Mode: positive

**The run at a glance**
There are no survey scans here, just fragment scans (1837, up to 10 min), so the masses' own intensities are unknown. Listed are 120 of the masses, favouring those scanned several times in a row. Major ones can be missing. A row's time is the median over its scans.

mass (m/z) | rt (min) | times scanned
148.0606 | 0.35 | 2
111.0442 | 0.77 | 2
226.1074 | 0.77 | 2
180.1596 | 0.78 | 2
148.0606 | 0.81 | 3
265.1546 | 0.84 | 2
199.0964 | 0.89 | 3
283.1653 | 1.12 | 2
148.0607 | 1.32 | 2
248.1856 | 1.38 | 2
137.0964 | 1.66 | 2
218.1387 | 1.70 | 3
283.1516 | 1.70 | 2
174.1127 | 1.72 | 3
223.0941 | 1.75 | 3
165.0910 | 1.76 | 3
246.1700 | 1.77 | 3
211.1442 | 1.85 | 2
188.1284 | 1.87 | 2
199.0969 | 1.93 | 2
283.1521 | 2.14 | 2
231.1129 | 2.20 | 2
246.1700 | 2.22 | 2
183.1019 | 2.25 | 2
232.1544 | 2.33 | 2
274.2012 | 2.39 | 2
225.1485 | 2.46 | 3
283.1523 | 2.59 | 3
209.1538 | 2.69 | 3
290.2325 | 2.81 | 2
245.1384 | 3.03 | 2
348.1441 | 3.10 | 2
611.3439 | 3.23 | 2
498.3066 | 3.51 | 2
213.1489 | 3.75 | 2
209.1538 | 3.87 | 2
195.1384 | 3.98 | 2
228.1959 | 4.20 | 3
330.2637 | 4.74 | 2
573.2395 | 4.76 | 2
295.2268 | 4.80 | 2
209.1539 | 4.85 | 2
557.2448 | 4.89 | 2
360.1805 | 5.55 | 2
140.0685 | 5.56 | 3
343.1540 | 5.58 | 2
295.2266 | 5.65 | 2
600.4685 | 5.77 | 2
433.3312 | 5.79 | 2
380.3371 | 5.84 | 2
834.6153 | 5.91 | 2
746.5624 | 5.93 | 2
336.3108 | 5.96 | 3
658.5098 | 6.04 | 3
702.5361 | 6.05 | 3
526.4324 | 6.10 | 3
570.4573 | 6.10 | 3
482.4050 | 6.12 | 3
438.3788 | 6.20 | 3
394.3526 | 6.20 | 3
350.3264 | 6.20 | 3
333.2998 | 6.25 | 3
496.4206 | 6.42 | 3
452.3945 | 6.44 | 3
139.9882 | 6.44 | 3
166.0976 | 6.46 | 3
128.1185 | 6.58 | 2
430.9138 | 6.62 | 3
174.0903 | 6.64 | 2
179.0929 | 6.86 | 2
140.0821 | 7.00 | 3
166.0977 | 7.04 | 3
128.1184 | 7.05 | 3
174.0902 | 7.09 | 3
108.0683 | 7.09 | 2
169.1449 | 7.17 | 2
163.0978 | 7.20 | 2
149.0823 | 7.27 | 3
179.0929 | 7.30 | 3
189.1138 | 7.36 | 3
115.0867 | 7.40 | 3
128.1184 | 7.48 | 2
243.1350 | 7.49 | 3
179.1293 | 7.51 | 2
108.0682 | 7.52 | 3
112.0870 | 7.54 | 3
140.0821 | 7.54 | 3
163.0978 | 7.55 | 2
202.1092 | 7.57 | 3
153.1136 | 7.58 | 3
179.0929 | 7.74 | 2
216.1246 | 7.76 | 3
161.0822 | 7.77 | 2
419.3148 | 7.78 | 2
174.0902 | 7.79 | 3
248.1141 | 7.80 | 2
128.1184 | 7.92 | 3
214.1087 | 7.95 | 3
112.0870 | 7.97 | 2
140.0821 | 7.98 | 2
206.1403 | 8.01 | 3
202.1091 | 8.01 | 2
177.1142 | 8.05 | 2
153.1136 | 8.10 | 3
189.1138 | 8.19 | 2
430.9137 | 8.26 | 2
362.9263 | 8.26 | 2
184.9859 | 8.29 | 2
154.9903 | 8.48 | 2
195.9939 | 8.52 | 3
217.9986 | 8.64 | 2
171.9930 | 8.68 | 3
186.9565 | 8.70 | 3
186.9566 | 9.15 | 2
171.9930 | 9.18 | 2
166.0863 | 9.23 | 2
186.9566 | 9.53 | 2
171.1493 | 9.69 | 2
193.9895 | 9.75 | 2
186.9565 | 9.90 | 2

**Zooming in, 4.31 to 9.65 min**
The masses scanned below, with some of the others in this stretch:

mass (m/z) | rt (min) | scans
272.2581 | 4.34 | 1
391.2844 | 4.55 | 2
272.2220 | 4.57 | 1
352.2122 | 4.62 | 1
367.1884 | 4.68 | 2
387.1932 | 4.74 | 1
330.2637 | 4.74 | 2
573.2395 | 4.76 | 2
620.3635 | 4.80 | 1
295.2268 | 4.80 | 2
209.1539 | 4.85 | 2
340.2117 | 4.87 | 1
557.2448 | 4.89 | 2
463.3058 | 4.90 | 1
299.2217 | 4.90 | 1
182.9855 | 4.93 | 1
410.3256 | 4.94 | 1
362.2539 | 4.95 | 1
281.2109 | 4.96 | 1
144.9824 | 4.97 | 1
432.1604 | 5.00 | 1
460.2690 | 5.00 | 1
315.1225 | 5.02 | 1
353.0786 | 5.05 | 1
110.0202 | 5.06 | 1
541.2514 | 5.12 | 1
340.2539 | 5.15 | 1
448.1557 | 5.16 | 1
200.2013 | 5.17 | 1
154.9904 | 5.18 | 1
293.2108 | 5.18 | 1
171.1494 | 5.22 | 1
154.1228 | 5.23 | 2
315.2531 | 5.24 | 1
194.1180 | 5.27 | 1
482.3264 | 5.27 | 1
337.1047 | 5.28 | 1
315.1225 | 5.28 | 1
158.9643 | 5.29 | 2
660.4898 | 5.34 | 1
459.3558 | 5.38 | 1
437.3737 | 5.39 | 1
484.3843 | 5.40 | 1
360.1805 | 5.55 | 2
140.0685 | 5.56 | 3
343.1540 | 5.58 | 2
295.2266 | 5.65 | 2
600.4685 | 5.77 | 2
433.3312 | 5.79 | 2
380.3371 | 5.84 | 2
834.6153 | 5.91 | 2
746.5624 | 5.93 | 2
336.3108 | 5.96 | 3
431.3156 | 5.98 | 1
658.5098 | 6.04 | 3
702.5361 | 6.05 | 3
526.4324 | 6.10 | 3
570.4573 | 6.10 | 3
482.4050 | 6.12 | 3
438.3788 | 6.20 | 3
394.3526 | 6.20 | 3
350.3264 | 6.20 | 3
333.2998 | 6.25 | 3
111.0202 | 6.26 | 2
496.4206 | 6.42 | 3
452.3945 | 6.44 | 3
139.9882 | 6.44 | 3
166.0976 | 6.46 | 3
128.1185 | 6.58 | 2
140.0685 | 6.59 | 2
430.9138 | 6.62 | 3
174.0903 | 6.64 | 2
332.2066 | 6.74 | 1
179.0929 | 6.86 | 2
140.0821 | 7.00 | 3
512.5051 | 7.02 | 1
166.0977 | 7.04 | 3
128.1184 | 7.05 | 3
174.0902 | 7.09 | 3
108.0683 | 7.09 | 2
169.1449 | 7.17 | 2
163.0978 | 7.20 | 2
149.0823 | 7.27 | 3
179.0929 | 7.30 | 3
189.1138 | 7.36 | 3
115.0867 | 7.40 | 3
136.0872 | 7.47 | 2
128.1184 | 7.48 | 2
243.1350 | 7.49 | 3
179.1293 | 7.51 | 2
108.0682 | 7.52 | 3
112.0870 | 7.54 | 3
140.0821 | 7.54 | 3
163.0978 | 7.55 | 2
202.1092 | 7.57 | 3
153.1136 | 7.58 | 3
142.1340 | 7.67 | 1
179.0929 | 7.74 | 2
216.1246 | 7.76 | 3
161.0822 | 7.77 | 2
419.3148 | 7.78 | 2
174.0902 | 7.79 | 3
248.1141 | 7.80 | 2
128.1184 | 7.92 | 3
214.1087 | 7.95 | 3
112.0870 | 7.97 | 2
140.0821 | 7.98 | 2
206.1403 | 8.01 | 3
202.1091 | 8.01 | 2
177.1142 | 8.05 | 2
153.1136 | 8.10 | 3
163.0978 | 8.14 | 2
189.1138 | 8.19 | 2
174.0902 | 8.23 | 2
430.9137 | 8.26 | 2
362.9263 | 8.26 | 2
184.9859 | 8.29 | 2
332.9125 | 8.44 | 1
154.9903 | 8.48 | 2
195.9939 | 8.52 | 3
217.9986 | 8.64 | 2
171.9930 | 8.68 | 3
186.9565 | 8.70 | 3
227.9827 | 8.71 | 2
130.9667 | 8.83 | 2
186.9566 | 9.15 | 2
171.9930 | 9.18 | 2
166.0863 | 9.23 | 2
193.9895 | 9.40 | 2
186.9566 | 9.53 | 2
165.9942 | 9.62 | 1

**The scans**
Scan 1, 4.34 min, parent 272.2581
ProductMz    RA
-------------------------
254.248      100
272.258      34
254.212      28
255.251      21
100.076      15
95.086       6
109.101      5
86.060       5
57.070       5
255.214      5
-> C16H34NO2+; most likely C16H33NO2 as [M+H]+. No structure assigned.
Structure candidates for C16H33NO2 [M+H]+, most likely first:
CCCCCCCCCCCCN1CCOC(O)C1 (in silico): 0.11
other: 0.89
Fragment ions:
57.070: C4H9+
86.060: C4H8NO+ (C12H26O lost)
95.086: C7H11+
100.076: C5H10NO+ (C11H24O lost)
109.101: C8H13+
254.248: C16H32NO+ (H2O lost)
272.258: C16H34NO2+ (precursor)

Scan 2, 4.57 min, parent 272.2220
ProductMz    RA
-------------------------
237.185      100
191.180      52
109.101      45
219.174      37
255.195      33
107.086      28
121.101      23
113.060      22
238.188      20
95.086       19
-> C15H30NO3+; most likely C15H26O3 as [M+NH4]+. No structure assigned.
Fragment ions:
95.086: C7H11+ (C8H19NO3 lost)
107.086: C8H11+
109.101: C8H13+ (C7H17NO3 lost)
113.060: C6H9O2+ (C9H21NO lost)
121.101: C9H13+
191.180: C14H23+
219.174: C15H23O+ (2 H2O + NH3 lost)
237.185: C15H25O2+ (H2O + NH3 lost)
255.195: C15H27O3+ (NH3 lost)

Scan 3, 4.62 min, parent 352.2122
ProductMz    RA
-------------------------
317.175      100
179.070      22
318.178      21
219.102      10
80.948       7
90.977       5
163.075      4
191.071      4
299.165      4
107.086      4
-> C19H30NO5+; most likely C19H26O5 as [M+NH4]+. No structure assigned.
Fragment ions:
179.070: C10H11O3+ (C9H19NO2 lost)
219.102: C13H15O3+ (C6H15NO2 lost)
317.175: C19H25O4+ (H2O + NH3 lost)

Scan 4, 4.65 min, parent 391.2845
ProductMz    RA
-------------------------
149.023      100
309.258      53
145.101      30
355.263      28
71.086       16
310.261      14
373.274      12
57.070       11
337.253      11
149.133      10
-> The ion is C24H39O4+. Likely class: Steroids and steroid derivatives.
Fragment ions:
57.070: C4H9+
71.086: C5H11+
145.101: C11H13+
149.023: C8H5O3+
149.133: C11H17+
309.258: C23H33+
337.253: C24H33O+ (3 H2O lost)
355.263: C24H35O2+ (2 H2O lost)
373.274: C24H37O3+ (H2O lost)

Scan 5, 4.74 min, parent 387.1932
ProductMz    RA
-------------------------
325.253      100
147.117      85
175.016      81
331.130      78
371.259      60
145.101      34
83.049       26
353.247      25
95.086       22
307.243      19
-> Tentative composition C21H27N2O5+. This scan alone may not settle the call.
Fragment ions:
83.049: C5H7O+
95.086: C7H11+
145.101: C11H13+
147.117: C11H15+
331.130: C17H19N2O5+ (C4H8 lost)

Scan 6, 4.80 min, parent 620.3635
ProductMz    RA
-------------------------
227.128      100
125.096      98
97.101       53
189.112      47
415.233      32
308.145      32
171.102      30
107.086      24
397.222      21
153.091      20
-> The ion is C30H54NO12+.
Fragment ions:
97.101: C7H13+
107.086: C8H11+
125.096: C8H13O+
153.091: C9H13O2+
171.102: C9H15O3+
189.112: C9H17O4+
227.128: C12H19O4+
308.145: C23H18N+
397.222: C21H33O7+
415.233: C21H35O8+

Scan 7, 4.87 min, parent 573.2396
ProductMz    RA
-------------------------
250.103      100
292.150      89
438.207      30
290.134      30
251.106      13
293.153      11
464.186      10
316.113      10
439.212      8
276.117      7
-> C33H34FN2O6+; most likely C33H33FN2O6 as [M+H]+. No structure assigned.
Fragment ions:
250.103: C17H13FN+
290.134: C20H17FN+
292.150: C20H19FN+

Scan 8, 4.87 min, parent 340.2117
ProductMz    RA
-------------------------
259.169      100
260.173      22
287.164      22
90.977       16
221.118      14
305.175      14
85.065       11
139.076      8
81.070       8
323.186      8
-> C18H30NO5+; most likely C18H26O5 as [M+NH4]+. No structure assigned.
Fragment ions:
81.070: C6H9+
85.065: C5H9O+
139.076: C8H11O2+
221.118: C13H17O3+ (C5H13NO2 lost)
259.169: C17H23O2+
287.164: C18H23O3+ (2 H2O + NH3 lost)
305.175: C18H25O4+ (H2O + NH3 lost)
323.186: C18H27O5+ (NH3 lost)

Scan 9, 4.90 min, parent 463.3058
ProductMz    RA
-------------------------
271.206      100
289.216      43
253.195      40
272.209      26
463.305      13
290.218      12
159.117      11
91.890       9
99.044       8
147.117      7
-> C27H43O6+; most likely C27H42O6 as [M+H]+. No structure assigned. Likely class: Steroids and steroid derivatives.
Fragment ions:
99.044: C5H7O2+
147.117: C11H15+
159.117: C12H15+
253.195: C19H25+
271.206: C19H27O+ (C8H16O5 lost)
289.216: C19H29O2+ (C8H14O4 lost)
463.305: C27H43O6+ (precursor)

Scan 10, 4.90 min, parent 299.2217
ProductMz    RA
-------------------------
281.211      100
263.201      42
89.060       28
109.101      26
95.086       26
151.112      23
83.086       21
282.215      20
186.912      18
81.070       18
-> C17H31O4+; most likely C17H30O4 as [M+H]+. No structure assigned.
Fragment ions:
81.070: C6H9+
83.086: C6H11+
95.086: C7H11+
109.101: C8H13+ (C9H18O4 lost)
151.112: C10H15O+ (C7H16O3 lost)
263.201: C17H27O2+ (2 H2O lost)
281.211: C17H29O3+ (H2O lost)

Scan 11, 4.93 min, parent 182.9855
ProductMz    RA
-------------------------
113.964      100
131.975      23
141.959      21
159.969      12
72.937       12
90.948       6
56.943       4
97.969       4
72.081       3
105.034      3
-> Likely inorganic or metal-containing ion.

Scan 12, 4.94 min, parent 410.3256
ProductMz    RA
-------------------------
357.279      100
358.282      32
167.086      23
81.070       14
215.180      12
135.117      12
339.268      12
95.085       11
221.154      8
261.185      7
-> C24H44NO4+; most likely C24H40O4 as [M+NH4]+. No structure assigned. Likely class: Steroids and steroid derivatives.
Structure candidates for C24H40O4 [M+NH4]+, most likely first:
Deoxycholic acid, CC(CCC(=O)O)C1CCC2C3CCC4CC(O)CCC4(C)C3CC(O)C12C: 0.20
Hyodeoxycholic acid, CC(CCC(=O)O)C1CCC2C3CC(O)C4CC(O)CCC4(C)C3CCC12C: 0.15
ChenoDeoxyCholic acid, CC(CCC(=O)O)C1CCC2C3C(O)CC4CC(O)CCC4(C)C3CCC12C: 0.11
CC(CCC(=O)O)C1CCC2C3CCC4CC(O)CCC4(C)C3C(O)CC12C: 0.07
1beta,3alpha-Dihydroxy-5beta-cholan-24-oic Acid, CC(CCC(=O)O)C1CCC2C3CCC4CC(O)CC(O)C4(C)C3CCC12C: 0.04
other: 0.43
Fragment ions:
81.070: C6H9+
95.085: C7H11+
135.117: C10H15+
167.086: C13H11+
215.180: C16H23+
221.154: C14H21O2+ (C10H23NO2 lost)
339.268: C24H35O+
357.279: C24H37O2+ (2 H2O + NH3 lost)

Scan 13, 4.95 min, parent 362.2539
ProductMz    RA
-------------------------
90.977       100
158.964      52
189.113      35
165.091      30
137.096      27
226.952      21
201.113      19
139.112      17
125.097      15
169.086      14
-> Tentative composition C18H36NO6+.
Fragment ions:
125.097: C8H13O+
137.096: C9H13O+
139.112: C9H15O+
165.091: C10H13O2+
169.086: C9H13O3+
189.113: C9H17O4+ (C9H19NO2 lost)
201.113: C10H17O4+ (C8H19NO2 lost)

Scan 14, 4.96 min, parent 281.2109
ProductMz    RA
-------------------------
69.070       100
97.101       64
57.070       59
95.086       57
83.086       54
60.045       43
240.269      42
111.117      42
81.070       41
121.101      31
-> Elutes with scan 10, and the two masses fit one molecule, C17H30O4, as [M+H]+ there and [M+H-H2O]+ here. The ion is then C17H29O3+.
Structure candidates for C17H28O3 [M+H]+, most likely first:
3-[(E)-tetradec-1-enyl]oxetane-2,4-dione, CCCCCCCCCCCCC=CC1C(=O)OC1=O: 0.04
3-[(E)-tridec-2-enyl]oxolane-2,5-dione, CCCCCCCCCCC=CCC1CC(=O)OC1=O: 0.04
3-dodecyl-4-methylfuran-2,5-dione, CCCCCCCCCCCCC1=C(C)C(=O)OC1=O: 0.03
other: 0.89
Fragment ions:
57.070: C4H9+
69.070: C5H9+
81.070: C6H9+
83.086: C6H11+ (C11H18O3 lost)
95.086: C7H11+ (C10H18O3 lost)
97.101: C7H13+ (C10H16O3 lost)
111.117: C8H15+ (C9H14O3 lost)
121.101: C9H13+ (C8H16O3 lost)

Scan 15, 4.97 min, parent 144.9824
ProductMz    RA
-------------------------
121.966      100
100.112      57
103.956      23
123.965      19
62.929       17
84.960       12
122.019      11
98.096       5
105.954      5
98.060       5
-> Likely inorganic or metal-containing ion. This scan alone may not settle the call.

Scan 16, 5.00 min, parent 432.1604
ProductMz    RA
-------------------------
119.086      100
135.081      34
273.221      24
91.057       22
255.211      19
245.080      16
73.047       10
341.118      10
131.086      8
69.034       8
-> Tentative composition C26H23FNO4+. This scan alone may not settle the call.
Fragment ions:
69.034: C4H5O+
119.086: C9H11+
131.086: C10H11+
245.080: C14H13O4+ (C12H10FN lost)

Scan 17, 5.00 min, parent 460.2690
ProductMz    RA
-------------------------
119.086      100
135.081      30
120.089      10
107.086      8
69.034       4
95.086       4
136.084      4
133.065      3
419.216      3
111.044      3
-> The ion is C26H38NO6+. This scan alone may not settle the call.
Fragment ions:
69.034: C4H5O+
107.086: C8H11+
119.086: C9H11+
135.081: C9H11O+

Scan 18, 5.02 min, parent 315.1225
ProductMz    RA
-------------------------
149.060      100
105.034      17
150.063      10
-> Likely Diethylene glycol dibenzoate, O=C(OCCOCCOC(=O)c1ccccc1)c1ccccc1 (C18H18O5, [M+H]+).
Structure candidates for C18H18O5 [M+H]+, most likely first:
Diethylene glycol dibenzoate, O=C(OCCOCCOC(=O)c1ccccc1)c1ccccc1: 0.84
other: 0.16
Fragment ions:
105.034: C7H5O+ benzoyl
149.060: C9H9O2+ (piece *CCOC(=O)c1ccccc1)

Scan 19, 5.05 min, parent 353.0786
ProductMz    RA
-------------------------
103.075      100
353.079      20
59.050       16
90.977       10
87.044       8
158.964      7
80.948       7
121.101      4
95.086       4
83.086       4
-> Appears at about the same time as scan 18, and the two masses fit one molecule, C18H18O5, as [M+H]+ there and [M+K]+ here. Likely Diethylene glycol dibenzoate, O=C(OCCOCCOC(=O)c1ccccc1)c1ccccc1 (C18H18O5, [M+K]+). Another ion of the same compound would help confirm this.
Fragment ions:
59.050: C3H7O+
87.044: C4H7O2+
95.086: C7H11+
103.075: C5H11O2+
121.101: C9H13+
353.079: C18H18KO5+ (precursor)

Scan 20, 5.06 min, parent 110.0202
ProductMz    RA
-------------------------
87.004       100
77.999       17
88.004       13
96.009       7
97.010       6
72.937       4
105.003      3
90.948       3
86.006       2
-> Likely inorganic or metal-containing ion. This scan alone may not settle the call.

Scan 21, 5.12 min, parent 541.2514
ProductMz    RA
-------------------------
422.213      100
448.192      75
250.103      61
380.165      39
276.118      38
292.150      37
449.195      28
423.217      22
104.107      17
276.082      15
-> The ion is C33H34FN2O4+. Likely class: Pyrroles.
Fragment ions:
104.107: C5H14NO+
250.103: C17H13FN+
276.118: C19H15FN+
292.150: C20H19FN+

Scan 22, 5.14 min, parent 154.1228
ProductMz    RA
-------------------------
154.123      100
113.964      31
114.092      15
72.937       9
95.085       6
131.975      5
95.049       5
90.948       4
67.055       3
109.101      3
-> Tentative composition C9H16NO+.

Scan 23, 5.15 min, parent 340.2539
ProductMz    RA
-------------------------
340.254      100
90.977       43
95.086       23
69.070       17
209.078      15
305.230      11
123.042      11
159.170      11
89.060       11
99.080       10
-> Tentative composition C18H36NaO4+. The selected precursor is its M+1 isotope peak.

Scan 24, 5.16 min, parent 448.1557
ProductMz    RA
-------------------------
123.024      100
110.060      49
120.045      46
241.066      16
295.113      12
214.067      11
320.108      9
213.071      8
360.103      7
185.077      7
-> Tentative composition C26H23FNO5+.
Fragment ions:
110.060: C6H8NO+
120.045: C7H6NO+
123.024: C7H4FO+
185.077: C13H10F+
213.071: C14H10FO+
214.067: C13H9FNO+

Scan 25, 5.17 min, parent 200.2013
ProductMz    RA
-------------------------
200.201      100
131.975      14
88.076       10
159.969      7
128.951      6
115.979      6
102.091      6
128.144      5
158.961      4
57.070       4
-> C12H26NO+; most likely C12H25NO as [M+H]+. No structure assigned.

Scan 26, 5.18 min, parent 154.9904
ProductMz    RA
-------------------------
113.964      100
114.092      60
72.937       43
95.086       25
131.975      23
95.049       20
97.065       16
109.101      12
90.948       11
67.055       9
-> Probably not a sample metabolite as such: iron adduct ion, FeC4H7N2O+.

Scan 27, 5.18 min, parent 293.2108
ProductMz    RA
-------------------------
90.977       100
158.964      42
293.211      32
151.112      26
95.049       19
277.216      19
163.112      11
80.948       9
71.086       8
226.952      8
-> The ion is C18H29O3+. This scan alone may not settle the call. Much of the strong signal is not assigned to this ion.

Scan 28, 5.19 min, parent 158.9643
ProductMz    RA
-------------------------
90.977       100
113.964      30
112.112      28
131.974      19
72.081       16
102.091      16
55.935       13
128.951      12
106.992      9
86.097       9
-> Likely salt cluster ion. This scan alone may not settle the call.

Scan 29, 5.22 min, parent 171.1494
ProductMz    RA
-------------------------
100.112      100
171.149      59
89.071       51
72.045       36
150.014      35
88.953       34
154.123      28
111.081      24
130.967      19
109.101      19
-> C9H19N2O+; most likely C9H18N2O as [M+H]+. No structure assigned. Likely class: Carboxylic acids and derivatives.
Fragment ions:
72.045: C3H6NO+ (C6H13N lost)
89.071: C3H9N2O+ (C6H10 lost)
100.112: C6H14N+ (C3H5NO lost)
109.101: C8H13+ (CH6N2O lost)
111.081: C7H11O+ (C2H8N2 lost)
154.123: C9H16NO+ (NH3 lost)
171.149: C9H19N2O+ (precursor)

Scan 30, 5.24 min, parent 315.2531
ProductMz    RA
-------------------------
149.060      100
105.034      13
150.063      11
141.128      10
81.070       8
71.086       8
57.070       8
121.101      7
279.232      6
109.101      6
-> The ion is C18H35O4+.

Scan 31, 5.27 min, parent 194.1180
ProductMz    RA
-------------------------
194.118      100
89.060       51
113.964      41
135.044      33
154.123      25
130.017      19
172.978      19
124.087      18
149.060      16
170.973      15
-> Tentative composition C11H16NO2+.

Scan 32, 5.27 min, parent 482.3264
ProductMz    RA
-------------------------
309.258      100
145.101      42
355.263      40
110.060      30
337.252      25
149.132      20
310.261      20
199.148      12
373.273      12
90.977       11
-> C30H44NO4+; most likely C30H43NO4 as [M+H]+. No structure assigned. Likely class: Steroids and steroid derivatives.
Structure candidates for C30H43NO4 [M+H]+, most likely first:
CC(CCC(=O)Nc1ccccc1O)C1CCC2C3CCC4CC(O)CCC4(C)C3CC(=O)C12C (in silico): 0.07
CC(CCC(=O)Nc1ccc(O)cc1)C1CCC2C3CCC4CC(O)CCC4(C)C3CC(=O)C12C (in silico): 0.06
other: 0.87
Fragment ions:
110.060: C6H8NO+
145.101: C11H13+
149.132: C11H17+
199.148: C15H19+
309.258: C23H33+ (C7H11NO4 lost)
337.252: C24H33O+ (C6H11NO3 lost)
355.263: C24H35O2+ (C6H9NO2 lost)
373.273: C24H37O3+ (C6H7NO lost)

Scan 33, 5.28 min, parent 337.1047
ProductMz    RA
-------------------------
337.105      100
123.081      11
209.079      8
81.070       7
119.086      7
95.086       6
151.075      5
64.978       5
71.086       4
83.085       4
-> Tentative composition C18H18NaO5+.
Fragment ions:
71.086: C5H11+
81.070: C6H9+
83.085: C6H11+
95.086: C7H11+
119.086: C9H11+
123.081: C8H11O+
151.075: C9H11O2+ (C9H7NaO3 lost)
337.105: C18H18NaO5+ (precursor)

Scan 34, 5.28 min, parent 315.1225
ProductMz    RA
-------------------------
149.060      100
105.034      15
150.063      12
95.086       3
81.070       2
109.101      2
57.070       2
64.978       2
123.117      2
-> Likely Diethylene glycol dibenzoate, O=C(OCCOCCOC(=O)c1ccccc1)c1ccccc1 (C18H18O5, [M+H]+).
Structure candidates for C18H18O5 [M+H]+, most likely first:
Diethylene glycol dibenzoate, O=C(OCCOCCOC(=O)c1ccccc1)c1ccccc1: 0.83
other: 0.17
Fragment ions:
105.034: C7H5O+ benzoyl
149.060: C9H9O2+ (piece *CCOC(=O)c1ccccc1)

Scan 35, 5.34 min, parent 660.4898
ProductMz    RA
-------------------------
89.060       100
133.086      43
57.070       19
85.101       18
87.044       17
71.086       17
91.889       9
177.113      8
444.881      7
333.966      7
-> [M+NH4]+ of C32H66O12; a weak lead is CCCCCCCCCCOCCOCCOCCOCCOCCOCCOCCOCCOCCOCCOCCO or something close to it. Likely class: Organooxygen compounds.
Fragment ions:
57.070: C4H9+
71.086: C5H11+
85.101: C6H13+
87.044: C4H7O2+
89.060: C4H9O2+
133.086: C6H13O3+
177.113: C8H17O4+

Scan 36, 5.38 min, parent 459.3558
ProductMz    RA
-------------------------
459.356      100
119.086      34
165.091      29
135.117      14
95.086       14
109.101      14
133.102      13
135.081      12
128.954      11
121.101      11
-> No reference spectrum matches. Formula: undetermined. Fragments with one fitting formula: 135.117 C10H15+, 135.081 C9H11O+, 133.102 C10H13+, 121.101 C9H13+, 119.086 C9H11+, 109.101 C8H13+, 95.086 C7H11+.

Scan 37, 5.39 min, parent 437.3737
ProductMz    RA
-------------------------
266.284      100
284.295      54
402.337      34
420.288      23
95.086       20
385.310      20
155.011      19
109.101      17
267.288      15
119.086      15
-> Formula C26H48N2O3 ([M+H]+), rings plus double bonds: 4. No structure assigned.
Fragment ions:
95.086: C7H11+
109.101: C8H13+
119.086: C9H11+
266.284: C18H36N+ (C8H13NO3 lost)
284.295: C18H38NO+ (C8H11NO2 lost)
402.337: C26H44NO2+ (H2O + NH3 lost)

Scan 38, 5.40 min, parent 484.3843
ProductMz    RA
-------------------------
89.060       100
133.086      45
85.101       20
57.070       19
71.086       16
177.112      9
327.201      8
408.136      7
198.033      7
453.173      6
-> [M+NH4]+ of C24H50O8; a weak lead is CCCCCCCCCCOCCOCCOCCOCCOCCOCCOCCO or something close to it. Likely class: Organooxygen compounds.
Fragment ions:
57.070: C4H9+
71.086: C5H11+
85.101: C6H13+
89.060: C4H9O2+
133.086: C6H13O3+
177.112: C8H17O4+
327.201: C14H31O8+ (C10H23N lost)

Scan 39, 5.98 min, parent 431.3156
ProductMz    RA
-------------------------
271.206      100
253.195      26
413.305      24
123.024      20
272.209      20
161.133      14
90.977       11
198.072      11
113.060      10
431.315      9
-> C27H43O4+; most likely C27H42O4 as [M+H]+. No structure assigned. Likely class: Steroids and steroid derivatives.
Fragment ions:
113.060: C6H9O2+
161.133: C12H17+
253.195: C19H25+ (C8H18O4 lost)
271.206: C19H27O+ (C8H16O3 lost)
413.305: C27H41O3+ (H2O lost)
431.315: C27H43O4+ (precursor)

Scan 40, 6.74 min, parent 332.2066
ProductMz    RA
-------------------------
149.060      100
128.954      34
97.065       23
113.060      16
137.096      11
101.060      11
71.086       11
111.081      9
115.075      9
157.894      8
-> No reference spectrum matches. Formula: undetermined. Fragments with one fitting formula: 137.096 C9H13O+, 115.075 C6H11O2+, 113.060 C6H9O2+, 111.081 C7H11O+, 101.060 C5H9O2+, 97.065 C6H9O+, 71.086 C5H11+.

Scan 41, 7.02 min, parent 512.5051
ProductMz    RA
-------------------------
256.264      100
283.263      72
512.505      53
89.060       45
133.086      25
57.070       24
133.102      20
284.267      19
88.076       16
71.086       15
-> Tentative composition C32H66NO3+. This scan alone may not settle the call.
Fragment ions:
57.070: C4H9+
71.086: C5H11+
88.076: C4H10NO+
133.102: C10H13+
256.264: C16H34NO+
283.263: C18H35O2+
512.505: C32H66NO3+ (precursor)

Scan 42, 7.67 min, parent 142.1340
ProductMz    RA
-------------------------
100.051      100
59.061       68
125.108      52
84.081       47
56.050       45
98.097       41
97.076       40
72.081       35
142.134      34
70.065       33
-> The ion is C7H16N3+.
Fragment ions:
56.050: C3H6N+ (C4H10N2 lost)
59.061: C2H7N2+ (C5H9N lost)
70.065: C4H8N+ (C3H8N2 lost)
72.081: C4H10N+ (C3H6N2 lost)
84.081: C5H10N+ (C2H6N2 lost)
97.076: C5H9N2+ (C2H7N lost)
98.097: C6H12N+ (CH4N2 lost)
125.108: C7H13N2+ (NH3 lost)
142.134: C7H16N3+ (precursor)

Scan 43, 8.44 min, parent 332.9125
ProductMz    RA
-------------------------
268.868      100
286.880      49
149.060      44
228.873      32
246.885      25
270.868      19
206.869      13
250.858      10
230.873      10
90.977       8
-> Likely inorganic or metal-containing ion.

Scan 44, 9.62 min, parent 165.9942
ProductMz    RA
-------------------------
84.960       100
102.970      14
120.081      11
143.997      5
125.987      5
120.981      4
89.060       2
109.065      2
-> Probably not a sample metabolite as such: calcium adduct ion, CaC6H6O3+.

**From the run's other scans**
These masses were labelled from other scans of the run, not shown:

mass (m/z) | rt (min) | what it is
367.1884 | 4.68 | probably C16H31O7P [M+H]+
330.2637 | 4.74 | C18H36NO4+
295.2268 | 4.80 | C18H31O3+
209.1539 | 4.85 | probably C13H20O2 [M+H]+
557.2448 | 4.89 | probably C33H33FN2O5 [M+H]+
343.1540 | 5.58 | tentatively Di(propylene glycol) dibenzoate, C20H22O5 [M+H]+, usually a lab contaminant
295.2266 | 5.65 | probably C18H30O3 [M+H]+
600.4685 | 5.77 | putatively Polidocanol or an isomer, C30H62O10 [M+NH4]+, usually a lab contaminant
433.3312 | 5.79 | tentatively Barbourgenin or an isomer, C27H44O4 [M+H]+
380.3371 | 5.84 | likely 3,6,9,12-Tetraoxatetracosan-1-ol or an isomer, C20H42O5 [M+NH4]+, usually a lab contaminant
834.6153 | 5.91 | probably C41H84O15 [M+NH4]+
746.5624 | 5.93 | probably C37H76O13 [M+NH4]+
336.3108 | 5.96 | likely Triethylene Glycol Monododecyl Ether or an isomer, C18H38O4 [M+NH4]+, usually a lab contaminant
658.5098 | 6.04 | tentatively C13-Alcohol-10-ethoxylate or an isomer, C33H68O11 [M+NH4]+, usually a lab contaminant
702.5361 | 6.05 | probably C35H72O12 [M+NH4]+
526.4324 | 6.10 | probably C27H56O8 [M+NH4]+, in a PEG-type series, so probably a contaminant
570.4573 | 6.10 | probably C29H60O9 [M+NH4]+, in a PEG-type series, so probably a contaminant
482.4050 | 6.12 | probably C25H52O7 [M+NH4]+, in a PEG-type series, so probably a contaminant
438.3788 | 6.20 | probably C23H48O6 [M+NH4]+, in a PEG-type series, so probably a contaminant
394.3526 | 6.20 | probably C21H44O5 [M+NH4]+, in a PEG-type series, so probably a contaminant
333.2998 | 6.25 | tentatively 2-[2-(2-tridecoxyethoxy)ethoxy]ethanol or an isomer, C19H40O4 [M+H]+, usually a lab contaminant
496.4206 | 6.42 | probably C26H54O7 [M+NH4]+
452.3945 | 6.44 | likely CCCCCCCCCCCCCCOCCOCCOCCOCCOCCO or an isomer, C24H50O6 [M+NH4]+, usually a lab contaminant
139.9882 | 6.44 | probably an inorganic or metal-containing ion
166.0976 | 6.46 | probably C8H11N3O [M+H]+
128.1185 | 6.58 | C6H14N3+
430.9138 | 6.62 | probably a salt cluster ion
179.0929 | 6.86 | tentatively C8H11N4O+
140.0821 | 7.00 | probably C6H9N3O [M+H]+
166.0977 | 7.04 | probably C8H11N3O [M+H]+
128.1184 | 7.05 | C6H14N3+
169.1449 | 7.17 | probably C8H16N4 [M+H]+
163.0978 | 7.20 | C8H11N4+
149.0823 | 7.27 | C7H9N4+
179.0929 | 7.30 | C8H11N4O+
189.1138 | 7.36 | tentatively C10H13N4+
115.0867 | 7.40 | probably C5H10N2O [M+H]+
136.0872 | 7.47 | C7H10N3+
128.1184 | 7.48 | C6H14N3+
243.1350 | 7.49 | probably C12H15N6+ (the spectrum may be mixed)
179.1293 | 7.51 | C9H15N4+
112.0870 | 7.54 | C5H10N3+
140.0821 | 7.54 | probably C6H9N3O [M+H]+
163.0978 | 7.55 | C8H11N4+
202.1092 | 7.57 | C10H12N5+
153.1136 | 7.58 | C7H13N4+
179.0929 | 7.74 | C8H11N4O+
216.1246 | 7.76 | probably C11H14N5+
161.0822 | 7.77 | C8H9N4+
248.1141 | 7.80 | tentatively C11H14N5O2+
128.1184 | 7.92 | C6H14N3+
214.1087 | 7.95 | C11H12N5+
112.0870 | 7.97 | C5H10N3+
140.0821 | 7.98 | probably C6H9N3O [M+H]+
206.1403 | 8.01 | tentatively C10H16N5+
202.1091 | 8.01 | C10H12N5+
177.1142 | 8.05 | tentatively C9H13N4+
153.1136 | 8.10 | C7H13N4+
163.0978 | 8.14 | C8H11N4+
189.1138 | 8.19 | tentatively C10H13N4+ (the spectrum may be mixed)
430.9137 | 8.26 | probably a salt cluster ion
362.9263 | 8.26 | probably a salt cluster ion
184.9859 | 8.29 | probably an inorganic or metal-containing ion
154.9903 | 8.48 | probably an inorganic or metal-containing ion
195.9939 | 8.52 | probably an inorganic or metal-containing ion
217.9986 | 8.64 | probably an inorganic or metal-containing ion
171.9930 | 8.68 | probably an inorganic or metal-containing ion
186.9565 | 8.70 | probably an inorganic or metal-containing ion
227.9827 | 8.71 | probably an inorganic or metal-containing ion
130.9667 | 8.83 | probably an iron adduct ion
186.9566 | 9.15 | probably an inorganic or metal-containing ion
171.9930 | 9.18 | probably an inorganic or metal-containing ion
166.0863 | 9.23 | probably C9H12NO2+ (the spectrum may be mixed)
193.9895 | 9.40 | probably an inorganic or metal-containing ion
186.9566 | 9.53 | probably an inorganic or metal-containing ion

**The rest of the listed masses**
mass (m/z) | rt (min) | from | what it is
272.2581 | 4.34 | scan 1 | probably C16H33NO2 [M+H]+
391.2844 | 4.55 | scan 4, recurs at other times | C24H39O4+ (perhaps background, or a peak's tail)
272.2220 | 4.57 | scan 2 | probably C15H26O3 [M+NH4]+
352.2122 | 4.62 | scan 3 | probably C19H26O5 [M+NH4]+
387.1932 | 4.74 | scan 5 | tentatively C21H27N2O5+
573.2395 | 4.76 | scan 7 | probably C33H33FN2O6 [M+H]+
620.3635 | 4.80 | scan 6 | C30H54NO12+
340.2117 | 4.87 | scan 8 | probably C18H26O5 [M+NH4]+
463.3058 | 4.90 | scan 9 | probably C27H42O6 [M+H]+
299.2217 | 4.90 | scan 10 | probably C17H30O4 [M+H]+
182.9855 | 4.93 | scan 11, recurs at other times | probably an inorganic or metal-containing ion (perhaps background, or a peak's tail)
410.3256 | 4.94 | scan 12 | probably C24H40O4 [M+NH4]+
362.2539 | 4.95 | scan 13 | tentatively C18H36NO6+
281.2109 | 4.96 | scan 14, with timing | probably [M+H-H2O]+ of the molecule that gives 299.2217 (C17H30O4)
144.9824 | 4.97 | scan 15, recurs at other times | probably an inorganic or metal-containing ion (perhaps background, or a peak's tail)
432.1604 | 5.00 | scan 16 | tentatively C26H23FNO4+
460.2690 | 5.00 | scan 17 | probably C26H38NO6+
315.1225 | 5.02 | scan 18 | likely Diethylene glycol dibenzoate, C18H18O5 [M+H]+, usually a lab contaminant
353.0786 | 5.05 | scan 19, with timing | probably [M+K]+ of the molecule that gives 315.1225 (likely Diethylene glycol dibenzoate), usually a lab contaminant
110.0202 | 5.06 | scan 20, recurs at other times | probably an inorganic or metal-containing ion (perhaps background, or a peak's tail)
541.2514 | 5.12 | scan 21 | C33H34FN2O4+
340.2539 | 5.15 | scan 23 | perhaps an isotope peak of C18H36NaO4+
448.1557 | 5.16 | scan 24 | tentatively C26H23FNO5+
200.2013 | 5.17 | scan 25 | probably C12H25NO [M+H]+
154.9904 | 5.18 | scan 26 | probably an iron adduct ion
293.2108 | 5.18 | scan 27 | probably C18H29O3+ (the spectrum may be mixed)
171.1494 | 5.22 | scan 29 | probably C9H18N2O [M+H]+
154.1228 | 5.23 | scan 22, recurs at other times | tentatively C9H16NO+ (perhaps background, or a peak's tail)
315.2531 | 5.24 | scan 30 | probably C18H35O4+
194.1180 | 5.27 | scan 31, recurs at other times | tentatively C11H16NO2+ (perhaps background, or a peak's tail)
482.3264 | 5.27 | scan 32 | probably C30H43NO4 [M+H]+
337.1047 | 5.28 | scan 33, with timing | probably [M+Na]+ of the molecule that gives 315.1225 (likely Diethylene glycol dibenzoate), usually a lab contaminant
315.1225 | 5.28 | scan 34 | likely Diethylene glycol dibenzoate, C18H18O5 [M+H]+, usually a lab contaminant
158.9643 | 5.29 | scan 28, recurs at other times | probably a salt cluster ion (perhaps background, or a peak's tail)
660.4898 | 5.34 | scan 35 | tentatively CCCCCCCCCCOCCOCCOCCOCCOCCOCCOCCOCCOCCOCCOCCO or an isomer, C32H66O12 [M+NH4]+, usually a lab contaminant
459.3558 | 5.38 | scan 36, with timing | probably [M+Na]+ of the molecule that gives 437.3737 (C26H48N2O3)
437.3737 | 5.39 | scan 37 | probably C26H48N2O3 [M+H]+
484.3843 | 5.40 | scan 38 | tentatively CCCCCCCCCCOCCOCCOCCOCCOCCOCCOCCO or an isomer, C24H50O8 [M+NH4]+, usually a lab contaminant
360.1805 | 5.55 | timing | probably [M+NH4]+ of the molecule that gives 343.1540 (tentatively Di(propylene glycol) dibenzoate), usually a lab contaminant
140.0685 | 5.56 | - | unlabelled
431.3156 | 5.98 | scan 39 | probably C27H42O4 [M+H]+
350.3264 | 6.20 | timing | probably [M+NH4]+ of the molecule that gives 333.2998 (tentatively 2-[2-(2-tridecoxyethoxy)ethoxy]ethanol or an isomer), usually a lab contaminant
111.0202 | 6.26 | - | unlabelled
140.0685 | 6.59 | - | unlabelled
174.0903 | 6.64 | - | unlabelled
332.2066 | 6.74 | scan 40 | unlabelled
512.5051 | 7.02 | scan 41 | tentatively C32H66NO3+
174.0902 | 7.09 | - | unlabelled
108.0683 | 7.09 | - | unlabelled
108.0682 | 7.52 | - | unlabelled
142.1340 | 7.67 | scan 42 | C7H16N3+
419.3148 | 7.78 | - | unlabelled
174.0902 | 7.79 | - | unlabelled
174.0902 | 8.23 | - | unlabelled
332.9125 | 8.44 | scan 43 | probably an inorganic or metal-containing ion
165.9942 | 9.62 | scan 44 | probably a calcium adduct ion

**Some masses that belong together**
- At 4.90 min, 2 masses probably come from one molecule, C17H30O4: 299.2217 [M+H]+ and 281.2109 [M+H-H2O]+.
- At 5.02 min, 2 masses probably come from one molecule, likely Diethylene glycol dibenzoate (C18H18O5), usually a lab contaminant: 315.1225 [M+H]+ and 353.0786 [M+K]+.
- At 5.28 min, 2 masses probably come from one molecule, likely Diethylene glycol dibenzoate (C18H18O5), usually a lab contaminant: 315.1225 [M+H]+ and 337.1047 [M+Na]+.
- At 5.39 min, 2 masses probably come from one molecule, C26H48N2O3: 437.3737 [M+H]+ and 459.3558 [M+Na]+.
- At 5.58 min, 2 masses probably come from one molecule, tentatively Di(propylene glycol) dibenzoate (C20H22O5), usually a lab contaminant: 343.1540 [M+H]+ and 360.1805 [M+NH4]+.
- At 6.25 min, 2 masses probably come from one molecule, tentatively 2-[2-(2-tridecoxyethoxy)ethoxy]ethanol or an isomer (C19H40O4), usually a lab contaminant: 333.2998 [M+H]+ and 350.3264 [M+NH4]+.